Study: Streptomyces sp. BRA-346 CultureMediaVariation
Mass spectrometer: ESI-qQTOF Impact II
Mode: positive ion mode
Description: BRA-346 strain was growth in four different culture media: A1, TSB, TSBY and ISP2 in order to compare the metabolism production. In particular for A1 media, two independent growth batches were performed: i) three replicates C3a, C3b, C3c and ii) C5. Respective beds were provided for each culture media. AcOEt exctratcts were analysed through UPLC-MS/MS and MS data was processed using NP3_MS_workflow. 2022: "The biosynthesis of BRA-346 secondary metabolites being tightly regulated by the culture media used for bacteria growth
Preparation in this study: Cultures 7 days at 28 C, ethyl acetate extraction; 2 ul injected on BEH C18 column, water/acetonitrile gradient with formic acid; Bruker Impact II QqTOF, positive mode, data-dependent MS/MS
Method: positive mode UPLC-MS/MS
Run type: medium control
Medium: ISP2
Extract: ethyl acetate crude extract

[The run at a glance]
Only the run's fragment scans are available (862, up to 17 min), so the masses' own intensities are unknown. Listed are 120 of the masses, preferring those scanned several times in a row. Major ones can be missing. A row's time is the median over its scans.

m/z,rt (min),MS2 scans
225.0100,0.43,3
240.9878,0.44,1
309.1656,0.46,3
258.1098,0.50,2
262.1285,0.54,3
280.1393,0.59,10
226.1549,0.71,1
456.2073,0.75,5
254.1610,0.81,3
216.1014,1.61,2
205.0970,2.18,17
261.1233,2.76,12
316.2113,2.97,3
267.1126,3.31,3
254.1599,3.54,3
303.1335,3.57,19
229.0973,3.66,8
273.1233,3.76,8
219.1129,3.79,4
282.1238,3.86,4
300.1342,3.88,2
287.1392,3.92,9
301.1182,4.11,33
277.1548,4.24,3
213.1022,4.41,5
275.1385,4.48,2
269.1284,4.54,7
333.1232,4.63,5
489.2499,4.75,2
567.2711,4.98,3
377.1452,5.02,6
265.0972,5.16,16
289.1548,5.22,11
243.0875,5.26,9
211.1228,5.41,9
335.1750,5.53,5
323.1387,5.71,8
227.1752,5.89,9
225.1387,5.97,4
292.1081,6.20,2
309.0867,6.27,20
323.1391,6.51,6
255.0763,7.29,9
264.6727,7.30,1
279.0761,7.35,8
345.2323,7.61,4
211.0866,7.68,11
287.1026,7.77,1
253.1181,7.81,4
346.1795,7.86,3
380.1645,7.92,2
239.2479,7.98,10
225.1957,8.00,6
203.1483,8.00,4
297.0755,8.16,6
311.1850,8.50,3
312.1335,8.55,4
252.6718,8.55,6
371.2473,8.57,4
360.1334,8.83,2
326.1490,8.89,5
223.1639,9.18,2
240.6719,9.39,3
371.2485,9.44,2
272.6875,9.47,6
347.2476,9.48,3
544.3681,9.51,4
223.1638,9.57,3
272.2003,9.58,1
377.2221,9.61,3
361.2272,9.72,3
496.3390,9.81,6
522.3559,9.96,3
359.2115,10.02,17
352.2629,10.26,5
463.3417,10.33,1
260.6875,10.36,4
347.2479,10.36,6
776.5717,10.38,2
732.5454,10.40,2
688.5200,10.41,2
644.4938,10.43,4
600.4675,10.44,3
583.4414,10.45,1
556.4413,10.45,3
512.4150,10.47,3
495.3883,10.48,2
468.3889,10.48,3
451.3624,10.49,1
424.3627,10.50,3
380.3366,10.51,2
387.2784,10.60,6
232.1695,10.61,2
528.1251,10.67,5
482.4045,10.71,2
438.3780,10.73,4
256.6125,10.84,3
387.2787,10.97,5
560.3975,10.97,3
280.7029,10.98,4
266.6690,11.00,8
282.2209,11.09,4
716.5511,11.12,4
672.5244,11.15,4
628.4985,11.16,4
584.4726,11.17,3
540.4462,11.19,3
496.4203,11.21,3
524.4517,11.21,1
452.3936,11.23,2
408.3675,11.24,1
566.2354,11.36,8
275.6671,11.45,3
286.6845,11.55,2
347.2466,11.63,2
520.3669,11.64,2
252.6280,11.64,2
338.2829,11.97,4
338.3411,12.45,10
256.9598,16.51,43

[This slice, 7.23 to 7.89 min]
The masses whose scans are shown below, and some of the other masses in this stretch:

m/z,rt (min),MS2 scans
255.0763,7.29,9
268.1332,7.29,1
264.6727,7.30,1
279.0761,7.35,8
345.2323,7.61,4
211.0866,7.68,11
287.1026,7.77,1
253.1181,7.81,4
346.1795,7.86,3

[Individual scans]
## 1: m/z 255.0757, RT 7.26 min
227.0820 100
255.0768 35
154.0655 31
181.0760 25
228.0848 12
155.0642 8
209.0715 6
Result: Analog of 11-Hydroxycanthin-6-one (O=c1cccc2c1c1cc[nH]c3ccc(=O)n2c31); mass difference +18.0106, +H2O. 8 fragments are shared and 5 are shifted. Ion formula C14H11N2O3+. Most simply water added: a hydrated form, or a less dehydrated ion of the same compound, position undetermined. Treat the relationship as a lead only.
Peak formulas, by exact mass:
- 154.0655 = C11H8N+
- 181.0760 = C12H9N2+ (loss of C2H2O3)
- 209.0715 = C13H9N2O+ (loss of CH2O2)
- 227.0820 = C13H11N2O2+ (loss of CO)
- 255.0768 = C14H11N2O3+ (precursor)

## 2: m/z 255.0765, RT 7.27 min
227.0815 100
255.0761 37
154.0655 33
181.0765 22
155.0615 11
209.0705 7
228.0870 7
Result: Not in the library, but it fragments like 11-Hydroxycanthin-6-one (O=c1cccc2c1c1cc[nH]c3ccc(=O)n2c31) offset by +18.0106 = +H2O. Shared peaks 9, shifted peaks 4. That gives C14H11N2O3+. Suggests water added: a hydrated form, or a less dehydrated ion of the same compound. Treat the relationship as a lead only.
Peak formulas, by exact mass:
- 154.0655 = C11H8N+
- 181.0765 = C12H9N2+ (loss of C2H2O3)
- 209.0705 = C13H9N2O+ (loss of CH2O2)
- 227.0815 = C13H11N2O2+ (loss of CO)
- 255.0761 = C14H11N2O3+ (precursor)

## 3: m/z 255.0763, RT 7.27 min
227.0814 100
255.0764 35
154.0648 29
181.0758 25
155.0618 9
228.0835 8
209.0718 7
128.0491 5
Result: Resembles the [M+H]+ spectrum of 11-Hydroxycanthin-6-one (O=c1cccc2c1c1cc[nH]c3ccc(=O)n2c31, m/z 237.0659); the precursor differs by +H2O. 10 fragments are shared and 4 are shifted. That gives C14H11N2O3+. Reads as water added: a hydrated form, or a less dehydrated ion of the same compound. Treat the relationship as a lead only.
Peak formulas, by exact mass:
- 128.0491 = C9H6N+
- 154.0648 = C11H8N+
- 181.0758 = C12H9N2+ (loss of C2H2O3)
- 209.0718 = C13H9N2O+ (loss of CH2O2)
- 227.0814 = C13H11N2O2+ (loss of CO)
- 255.0764 = C14H11N2O3+ (precursor)

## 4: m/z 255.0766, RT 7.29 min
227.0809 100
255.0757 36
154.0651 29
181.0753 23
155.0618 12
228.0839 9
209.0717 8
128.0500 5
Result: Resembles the [M+H]+ spectrum of 11-Hydroxycanthin-6-one (O=c1cccc2c1c1cc[nH]c3ccc(=O)n2c31, m/z 237.0659); the precursor differs by +H2O. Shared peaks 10, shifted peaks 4. Ion formula C14H11N2O3+. Most simply water added: a hydrated form, or a less dehydrated ion of the same compound, position undetermined. The scaffold is a hypothesis.
Peak formulas, by exact mass:
- 128.0500 = C9H6N+
- 154.0651 = C11H8N+
- 181.0753 = C12H9N2+ (loss of C2H2O3)
- 209.0717 = C13H9N2O+ (loss of CH2O2)
- 227.0809 = C13H11N2O2+ (loss of CO)
- 255.0757 = C14H11N2O3+ (precursor)

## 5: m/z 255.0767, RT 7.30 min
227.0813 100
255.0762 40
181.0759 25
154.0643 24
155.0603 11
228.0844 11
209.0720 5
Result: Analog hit: 11-Hydroxycanthin-6-one | O=c1cccc2c1c1cc[nH]c3ccc(=O)n2c31 | [M+H]+ | delta +18.0106 | +H2O. 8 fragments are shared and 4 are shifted. That gives C14H11N2O3+. Likely change: water added: a hydrated form, or a less dehydrated ion of the same compound. The scaffold is a hypothesis.
Peak formulas, by exact mass:
- 154.0643 = C11H8N+
- 155.0603 = C10H7N2+
- 181.0759 = C12H9N2+ (loss of C2H2O3)
- 209.0720 = C13H9N2O+ (loss of CH2O2)
- 227.0813 = C13H11N2O2+ (loss of CO)
- 255.0762 = C14H11N2O3+ (precursor)

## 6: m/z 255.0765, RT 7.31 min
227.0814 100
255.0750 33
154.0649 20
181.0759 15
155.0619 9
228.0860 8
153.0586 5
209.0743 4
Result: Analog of 11-Hydroxycanthin-6-one (O=c1cccc2c1c1cc[nH]c3ccc(=O)n2c31); mass difference +18.0106, +H2O. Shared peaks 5, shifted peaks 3. Ion formula C14H11N2O3+. The link is tentative.
Peak formulas, by exact mass:
- 154.0649 = C11H8N+
- 181.0759 = C12H9N2+ (loss of C2H2O3)
- 227.0814 = C13H11N2O2+ (loss of CO)
- 255.0750 = C14H11N2O3+ (precursor)

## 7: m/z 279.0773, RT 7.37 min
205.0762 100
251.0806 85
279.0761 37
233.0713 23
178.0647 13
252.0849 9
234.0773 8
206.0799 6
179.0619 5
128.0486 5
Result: Likely formula C16H10N2O3 ([M+H]+, ion C16H11N2O3+).
Peak formulas, by exact mass:
- 128.0486 = C9H6N+
- 178.0647 = C13H8N+
- 205.0762 = C14H9N2+ (loss of C2H2O3)
- 233.0713 = C15H9N2O+ (loss of CH2O2)
- 251.0806 = C15H11N2O2+ (loss of CO)
- 279.0761 = C16H11N2O3+ (precursor)
Ranked candidates for C16H10N2O3 [M+H]+:
- 1-(furan-3-yl)-9H-pyrido[3,4-b]indole-3-carboxylic acid, O=C(O)c1cc2c([nH]c3ccccc32)c(-c2ccoc2)n1 24%
- Dehydroxymethylflazine, O=C(O)c1cc2c([nH]c3ccccc32)c(-c2ccco2)n1 23%
- O=C(O)C(=O)c1c[nH]c2c1ccc1c3ccccc3[nH]c12 4%
- 11-oxo-5,10-dihydroindolo[3,2-b]quinoline-9-carboxylic acid, O=C(O)c1cccc2c1[nH]c1c(=O)c3ccccc3[nH]c12 3%
- none of these 46%

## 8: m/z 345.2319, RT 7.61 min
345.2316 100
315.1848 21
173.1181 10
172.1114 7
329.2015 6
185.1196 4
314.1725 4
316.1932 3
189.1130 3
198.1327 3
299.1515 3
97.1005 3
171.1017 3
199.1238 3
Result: Ion formula C24H29N2+; adduct and structure open.
Peak formulas, by exact mass:
- 97.1005 = C7H13+
- 172.1114 = C12H14N+
- 185.1196 = C13H15N+•
- 199.1238 = C13H15N2+
- 315.1848 = C22H23N2+ (loss of C2H6)
- 316.1932 = C22H24N2+•
- 329.2015 = C23H25N2+ (loss of CH4)
- 345.2316 = C24H29N2+ (precursor)

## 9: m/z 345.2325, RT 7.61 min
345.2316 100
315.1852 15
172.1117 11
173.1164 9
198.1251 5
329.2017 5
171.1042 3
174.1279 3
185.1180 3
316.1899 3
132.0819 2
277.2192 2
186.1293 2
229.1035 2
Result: Ion formula C24H29N2+; adduct and structure open. This scan alone may not settle the call.
Peak formulas, by exact mass:
- 171.1042 = C12H13N+•
- 172.1117 = C12H14N+
- 174.1279 = C12H16N+
- 315.1852 = C22H23N2+ (loss of C2H6)
- 329.2017 = C23H25N2+ (loss of CH4)
- 345.2316 = C24H29N2+ (precursor)

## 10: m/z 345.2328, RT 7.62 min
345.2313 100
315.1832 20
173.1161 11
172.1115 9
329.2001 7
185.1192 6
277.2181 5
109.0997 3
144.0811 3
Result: Ion formula C24H29N2+; adduct and structure open. This scan alone may not settle the call.

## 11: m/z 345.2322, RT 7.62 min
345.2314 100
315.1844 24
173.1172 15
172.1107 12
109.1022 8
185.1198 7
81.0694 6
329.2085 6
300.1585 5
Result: Ion formula C24H29N2+; adduct and structure open. This scan alone may not settle the call.

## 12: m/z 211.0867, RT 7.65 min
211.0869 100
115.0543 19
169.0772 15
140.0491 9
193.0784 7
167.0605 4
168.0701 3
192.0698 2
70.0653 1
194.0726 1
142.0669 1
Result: Likely formula C13H10N2O ([M+H]+, ion C13H11N2O+). This scan alone may not settle the call.
Peak formulas, by exact mass:
- 115.0543 = C9H7+ (loss of C4H4N2O)
- 140.0491 = C10H6N+ (loss of C3H5NO)
- 167.0605 = C11H7N2+ (loss of C2H4O)
- 211.0869 = C13H11N2O+ (precursor)
Ranked candidates for C13H10N2O [M+H]+:
- 1-acetyl beta carboline, CC(=O)c1nccc2c1[nH]c1ccccc12 16%
- 1-(1H-perimidin-2-yl)ethanone, CC(=O)C1=Nc2cccc3cccc(c23)N1 4%
- none of these 80%

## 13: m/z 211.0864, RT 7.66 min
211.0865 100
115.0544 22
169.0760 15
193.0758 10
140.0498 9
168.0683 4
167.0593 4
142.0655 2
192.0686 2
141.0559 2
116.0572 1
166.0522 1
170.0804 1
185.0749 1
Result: [M+H]+ of C13H10N2O; a weak lead is 1-acetyl beta carboline, CC(=O)c1nccc2c1[nH]c1ccccc12 or something close to it.
Peak formulas, by exact mass:
- 115.0544 = C9H7+ (loss of C4H4N2O)
- 140.0498 = C10H6N+ (loss of C3H5NO)
- 142.0655 = C10H8N+ (loss of C3H3NO)
- 168.0683 = C11H8N2+•
- 169.0760 = C11H9N2+ (loss of C2H2O)
- 193.0758 = C13H9N2+ (loss of H2O)
- 211.0865 = C13H11N2O+ (precursor)
Ranked candidates for C13H10N2O [M+H]+:
- 1-acetyl beta carboline, CC(=O)c1nccc2c1[nH]c1ccccc12 48%
- 1-(1H-perimidin-2-yl)ethanone, CC(=O)C1=Nc2cccc3cccc(c23)N1 6%
- 1-(9H-pyrido[3,4-b]indol-4-yl)ethanone, CC(=O)c1cncc2[nH]c3ccccc3c12 3%
- none of these 43%

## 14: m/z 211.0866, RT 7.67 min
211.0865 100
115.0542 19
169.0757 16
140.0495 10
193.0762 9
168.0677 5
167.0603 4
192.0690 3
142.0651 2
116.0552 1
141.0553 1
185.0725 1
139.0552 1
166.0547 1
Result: [M+H]+ of C13H10N2O; a weak lead is 1-acetyl beta carboline, CC(=O)c1nccc2c1[nH]c1ccccc12 or something close to it.
Peak formulas, by exact mass:
- 115.0542 = C9H7+ (loss of C4H4N2O)
- 139.0552 = C11H7+ (loss of C2H4N2O)
- 140.0495 = C10H6N+ (loss of C3H5NO)
- 142.0651 = C10H8N+ (loss of C3H3NO)
- 167.0603 = C11H7N2+ (loss of C2H4O)
- 168.0677 = C11H8N2+•
- 169.0757 = C11H9N2+ (loss of C2H2O)
- 192.0690 = C13H8N2+•
- 193.0762 = C13H9N2+ (loss of H2O)
- 211.0865 = C13H11N2O+ (precursor)
Ranked candidates for C13H10N2O [M+H]+:
- 1-acetyl beta carboline, CC(=O)c1nccc2c1[nH]c1ccccc12 48%
- 1-(1H-perimidin-2-yl)ethanone, CC(=O)C1=Nc2cccc3cccc(c23)N1 6%
- 1-(9H-pyrido[3,4-b]indol-4-yl)ethanone, CC(=O)c1cncc2[nH]c3ccccc3c12 3%
- none of these 43%

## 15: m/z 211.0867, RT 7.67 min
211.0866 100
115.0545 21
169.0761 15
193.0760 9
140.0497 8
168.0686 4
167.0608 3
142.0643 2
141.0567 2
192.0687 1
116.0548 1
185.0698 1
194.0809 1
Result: [M+H]+ of C13H10N2O; a weak lead is 1-acetyl beta carboline, CC(=O)c1nccc2c1[nH]c1ccccc12 or something close to it.
Peak formulas, by exact mass:
- 115.0545 = C9H7+ (loss of C4H4N2O)
- 140.0497 = C10H6N+ (loss of C3H5NO)
- 142.0643 = C10H8N+ (loss of C3H3NO)
- 167.0608 = C11H7N2+ (loss of C2H4O)
- 168.0686 = C11H8N2+•
- 169.0761 = C11H9N2+ (loss of C2H2O)
- 193.0760 = C13H9N2+ (loss of H2O)
- 211.0866 = C13H11N2O+ (precursor)
Ranked candidates for C13H10N2O [M+H]+:
- 1-acetyl beta carboline, CC(=O)c1nccc2c1[nH]c1ccccc12 48%
- 1-(1H-perimidin-2-yl)ethanone, CC(=O)C1=Nc2cccc3cccc(c23)N1 6%
- 1-(9H-pyrido[3,4-b]indol-4-yl)ethanone, CC(=O)c1cncc2[nH]c3ccccc3c12 3%
- none of these 43%

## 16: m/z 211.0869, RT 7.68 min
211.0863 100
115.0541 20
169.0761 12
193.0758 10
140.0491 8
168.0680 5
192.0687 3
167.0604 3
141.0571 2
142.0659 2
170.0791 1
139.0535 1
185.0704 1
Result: [M+H]+ of C13H10N2O; a weak lead is 1-acetyl beta carboline, CC(=O)c1nccc2c1[nH]c1ccccc12 or something close to it.
Peak formulas, by exact mass:
- 115.0541 = C9H7+ (loss of C4H4N2O)
- 139.0535 = C11H7+ (loss of C2H4N2O)
- 140.0491 = C10H6N+ (loss of C3H5NO)
- 142.0659 = C10H8N+ (loss of C3H3NO)
- 167.0604 = C11H7N2+ (loss of C2H4O)
- 168.0680 = C11H8N2+•
- 169.0761 = C11H9N2+ (loss of C2H2O)
- 185.0704 = C11H9N2O+ (loss of C2H2)
- 192.0687 = C13H8N2+•
- 193.0758 = C13H9N2+ (loss of H2O)
- 211.0863 = C13H11N2O+ (precursor)
Ranked candidates for C13H10N2O [M+H]+:
- 1-acetyl beta carboline, CC(=O)c1nccc2c1[nH]c1ccccc12 48%
- 1-(1H-perimidin-2-yl)ethanone, CC(=O)C1=Nc2cccc3cccc(c23)N1 6%
- 1-(9H-pyrido[3,4-b]indol-4-yl)ethanone, CC(=O)c1cncc2[nH]c3ccccc3c12 3%
- none of these 43%

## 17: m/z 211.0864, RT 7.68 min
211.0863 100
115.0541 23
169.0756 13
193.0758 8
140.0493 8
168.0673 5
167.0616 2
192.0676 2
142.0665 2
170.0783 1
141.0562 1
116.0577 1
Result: [M+H]+ of C13H10N2O; a weak lead is 1-acetyl beta carboline, CC(=O)c1nccc2c1[nH]c1ccccc12 or something close to it.
Peak formulas, by exact mass:
- 115.0541 = C9H7+ (loss of C4H4N2O)
- 140.0493 = C10H6N+ (loss of C3H5NO)
- 168.0673 = C11H8N2+•
- 169.0756 = C11H9N2+ (loss of C2H2O)
- 193.0758 = C13H9N2+ (loss of H2O)
- 211.0863 = C13H11N2O+ (precursor)
Ranked candidates for C13H10N2O [M+H]+:
- 1-acetyl beta carboline, CC(=O)c1nccc2c1[nH]c1ccccc12 48%
- 1-(1H-perimidin-2-yl)ethanone, CC(=O)C1=Nc2cccc3cccc(c23)N1 6%
- 1-(9H-pyrido[3,4-b]indol-4-yl)ethanone, CC(=O)c1cncc2[nH]c3ccccc3c12 3%
- none of these 43%

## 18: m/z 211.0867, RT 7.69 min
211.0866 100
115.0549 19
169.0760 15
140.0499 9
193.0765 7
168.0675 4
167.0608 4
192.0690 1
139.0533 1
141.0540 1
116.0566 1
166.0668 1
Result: [M+H]+ of C13H10N2O; a weak lead is 1-acetyl beta carboline, CC(=O)c1nccc2c1[nH]c1ccccc12 or something close to it.
Peak formulas, by exact mass:
- 115.0549 = C9H7+ (loss of C4H4N2O)
- 140.0499 = C10H6N+ (loss of C3H5NO)
- 167.0608 = C11H7N2+ (loss of C2H4O)
- 168.0675 = C11H8N2+•
- 169.0760 = C11H9N2+ (loss of C2H2O)
- 193.0765 = C13H9N2+ (loss of H2O)
- 211.0866 = C13H11N2O+ (precursor)
Ranked candidates for C13H10N2O [M+H]+:
- 1-acetyl beta carboline, CC(=O)c1nccc2c1[nH]c1ccccc12 48%
- 1-(1H-perimidin-2-yl)ethanone, CC(=O)C1=Nc2cccc3cccc(c23)N1 6%
- 1-(9H-pyrido[3,4-b]indol-4-yl)ethanone, CC(=O)c1cncc2[nH]c3ccccc3c12 3%
- none of these 43%

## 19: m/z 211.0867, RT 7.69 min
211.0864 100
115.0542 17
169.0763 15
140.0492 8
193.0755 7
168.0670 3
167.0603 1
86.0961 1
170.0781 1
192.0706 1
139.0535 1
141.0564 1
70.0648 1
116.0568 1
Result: [M+H]+ of C13H10N2O; a weak lead is 1-acetyl beta carboline, CC(=O)c1nccc2c1[nH]c1ccccc12 or something close to it.
Peak formulas, by exact mass:
- 115.0542 = C9H7+ (loss of C4H4N2O)
- 139.0535 = C11H7+ (loss of C2H4N2O)
- 140.0492 = C10H6N+ (loss of C3H5NO)
- 167.0603 = C11H7N2+ (loss of C2H4O)
- 169.0763 = C11H9N2+ (loss of C2H2O)
- 193.0755 = C13H9N2+ (loss of H2O)
- 211.0864 = C13H11N2O+ (precursor)
Ranked candidates for C13H10N2O [M+H]+:
- 1-acetyl beta carboline, CC(=O)c1nccc2c1[nH]c1ccccc12 48%
- 1-(1H-perimidin-2-yl)ethanone, CC(=O)C1=Nc2cccc3cccc(c23)N1 6%
- 1-(9H-pyrido[3,4-b]indol-4-yl)ethanone, CC(=O)c1cncc2[nH]c3ccccc3c12 3%
- none of these 43%

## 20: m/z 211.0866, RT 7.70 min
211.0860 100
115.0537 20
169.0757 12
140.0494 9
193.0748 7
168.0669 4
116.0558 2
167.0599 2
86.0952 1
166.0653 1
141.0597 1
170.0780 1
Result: [M+H]+ of C13H10N2O; a weak lead is 1-acetyl beta carboline, CC(=O)c1nccc2c1[nH]c1ccccc12 or something close to it.
Peak formulas, by exact mass:
- 115.0537 = C9H7+ (loss of C4H4N2O)
- 140.0494 = C10H6N+ (loss of C3H5NO)
- 166.0653 = C12H8N+ (loss of CH3NO)
- 167.0599 = C11H7N2+ (loss of C2H4O)
- 169.0757 = C11H9N2+ (loss of C2H2O)
- 211.0860 = C13H11N2O+ (precursor)
Ranked candidates for C13H10N2O [M+H]+:
- 1-acetyl beta carboline, CC(=O)c1nccc2c1[nH]c1ccccc12 48%
- 1-(1H-perimidin-2-yl)ethanone, CC(=O)C1=Nc2cccc3cccc(c23)N1 6%
- 1-(9H-pyrido[3,4-b]indol-4-yl)ethanone, CC(=O)c1cncc2[nH]c3ccccc3c12 3%
- none of these 43%

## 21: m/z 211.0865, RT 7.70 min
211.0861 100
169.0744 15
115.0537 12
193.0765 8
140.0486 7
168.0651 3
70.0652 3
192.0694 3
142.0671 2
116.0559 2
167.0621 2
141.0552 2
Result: Ion formula C13H11N2O+; adduct and structure open. This scan alone may not settle the call.

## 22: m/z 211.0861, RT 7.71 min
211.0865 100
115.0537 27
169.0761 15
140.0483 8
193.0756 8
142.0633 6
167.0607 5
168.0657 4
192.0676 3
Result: [M+H]+ of C13H10N2O; a weak lead is 1-acetyl beta carboline, CC(=O)c1nccc2c1[nH]c1ccccc12 or something close to it.
Peak formulas, by exact mass:
- 115.0537 = C9H7+ (loss of C4H4N2O)
- 167.0607 = C11H7N2+ (loss of C2H4O)
- 169.0761 = C11H9N2+ (loss of C2H2O)
- 192.0676 = C13H8N2+•
- 193.0756 = C13H9N2+ (loss of H2O)
- 211.0865 = C13H11N2O+ (precursor)
Ranked candidates for C13H10N2O [M+H]+:
- 1-acetyl beta carboline, CC(=O)c1nccc2c1[nH]c1ccccc12 48%
- 1-(1H-perimidin-2-yl)ethanone, CC(=O)C1=Nc2cccc3cccc(c23)N1 6%
- 1-(9H-pyrido[3,4-b]indol-4-yl)ethanone, CC(=O)c1cncc2[nH]c3ccccc3c12 3%
- none of these 43%

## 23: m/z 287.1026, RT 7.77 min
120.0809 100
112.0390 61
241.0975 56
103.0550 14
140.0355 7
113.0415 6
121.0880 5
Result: Tentatively O=C(NC(Cc1ccccc1)C(=O)O)c1ncccc1O (C15H14N2O4, [M+H]+).
Peak formulas, by exact mass:
- 103.0550 = C8H7+
- 112.0390 = C5H6NO2+
- 120.0809 = C8H10N+
- 241.0975 = C14H13N2O2+ (loss of CH2O2)
Ranked candidates for C15H14N2O4 [M+H]+:
- O=C(NC(Cc1ccccc1)C(=O)O)c1ncccc1O 66%
- none of these 34%

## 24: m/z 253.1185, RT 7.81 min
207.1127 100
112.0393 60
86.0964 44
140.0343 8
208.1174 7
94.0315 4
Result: Likely formula C12H16N2O4 ([M+H]+, ion C12H17N2O4+). Class: Carboxylic acids and derivatives.
Peak formulas, by exact mass:
- 86.0964 = C5H12N+
- 112.0393 = C5H6NO2+
- 140.0343 = C6H6NO3+
- 207.1127 = C11H15N2O2+ (loss of CH2O2)
Ranked candidates for C12H16N2O4 [M+H]+:
- CCC(C)C(NC(=O)c1ncccc1O)C(=O)O 16%
- none of these 84%

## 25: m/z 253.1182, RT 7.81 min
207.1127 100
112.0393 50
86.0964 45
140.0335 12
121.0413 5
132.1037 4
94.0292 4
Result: Likely formula C12H16N2O4 ([M+H]+, ion C12H17N2O4+). Class: Carboxylic acids and derivatives.
Peak formulas, by exact mass:
- 86.0964 = C5H12N+
- 94.0292 = C5H4NO+
- 112.0393 = C5H6NO2+
- 140.0335 = C6H6NO3+
- 207.1127 = C11H15N2O2+ (loss of CH2O2)
Ranked candidates for C12H16N2O4 [M+H]+:
- CCC(C)C(NC(=O)c1ncccc1O)C(=O)O 16%
- none of these 84%

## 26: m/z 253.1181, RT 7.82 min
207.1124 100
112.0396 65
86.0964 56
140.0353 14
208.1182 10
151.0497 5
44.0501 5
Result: Likely formula C12H16N2O4 ([M+H]+, ion C12H17N2O4+). Class: Carboxylic acids and derivatives.
Peak formulas, by exact mass:
- 44.0501 = C2H6N+
- 86.0964 = C5H12N+
- 112.0396 = C5H6NO2+
- 151.0497 = C7H7N2O2+
- 207.1124 = C11H15N2O2+ (loss of CH2O2)
Ranked candidates for C12H16N2O4 [M+H]+:
- CCC(C)C(NC(=O)c1ncccc1O)C(=O)O 16%
- none of these 84%

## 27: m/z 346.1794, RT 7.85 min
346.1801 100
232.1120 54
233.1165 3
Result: Ion formula probably C23H24NO2+.
Peak formulas, by exact mass:
- 232.1120 = C17H14N+
- 346.1801 = C23H24NO2+ (precursor)

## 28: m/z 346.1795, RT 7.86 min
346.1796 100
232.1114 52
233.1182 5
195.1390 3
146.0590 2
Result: Ion formula probably C23H24NO2+.
Peak formulas, by exact mass:
- 232.1114 = C17H14N+
- 346.1796 = C23H24NO2+ (precursor)

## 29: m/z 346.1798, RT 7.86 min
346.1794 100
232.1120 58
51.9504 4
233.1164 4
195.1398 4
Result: Ion formula probably C23H24NO2+.
Peak formulas, by exact mass:
- 232.1120 = C17H14N+
- 346.1794 = C23H24NO2+ (precursor)

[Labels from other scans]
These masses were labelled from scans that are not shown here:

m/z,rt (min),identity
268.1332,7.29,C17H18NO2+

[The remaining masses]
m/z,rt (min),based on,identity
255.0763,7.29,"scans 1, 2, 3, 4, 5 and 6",C14H11N2O3+
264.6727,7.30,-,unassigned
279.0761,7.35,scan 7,probably C16H10N2O3 [M+H]+
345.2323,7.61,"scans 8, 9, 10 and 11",C24H29N2+
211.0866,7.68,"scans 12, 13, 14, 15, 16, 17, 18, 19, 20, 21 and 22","tentatively 1-acetyl beta carboline or an isomer, C13H10N2O [M+H]+"
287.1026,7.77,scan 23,"tentatively O=C(NC(Cc1ccccc1)C(=O)O)c1ncccc1O, C15H14N2O4 [M+H]+"
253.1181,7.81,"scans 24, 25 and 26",probably C12H16N2O4 [M+H]+
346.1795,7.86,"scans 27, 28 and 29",tentatively C23H24NO2+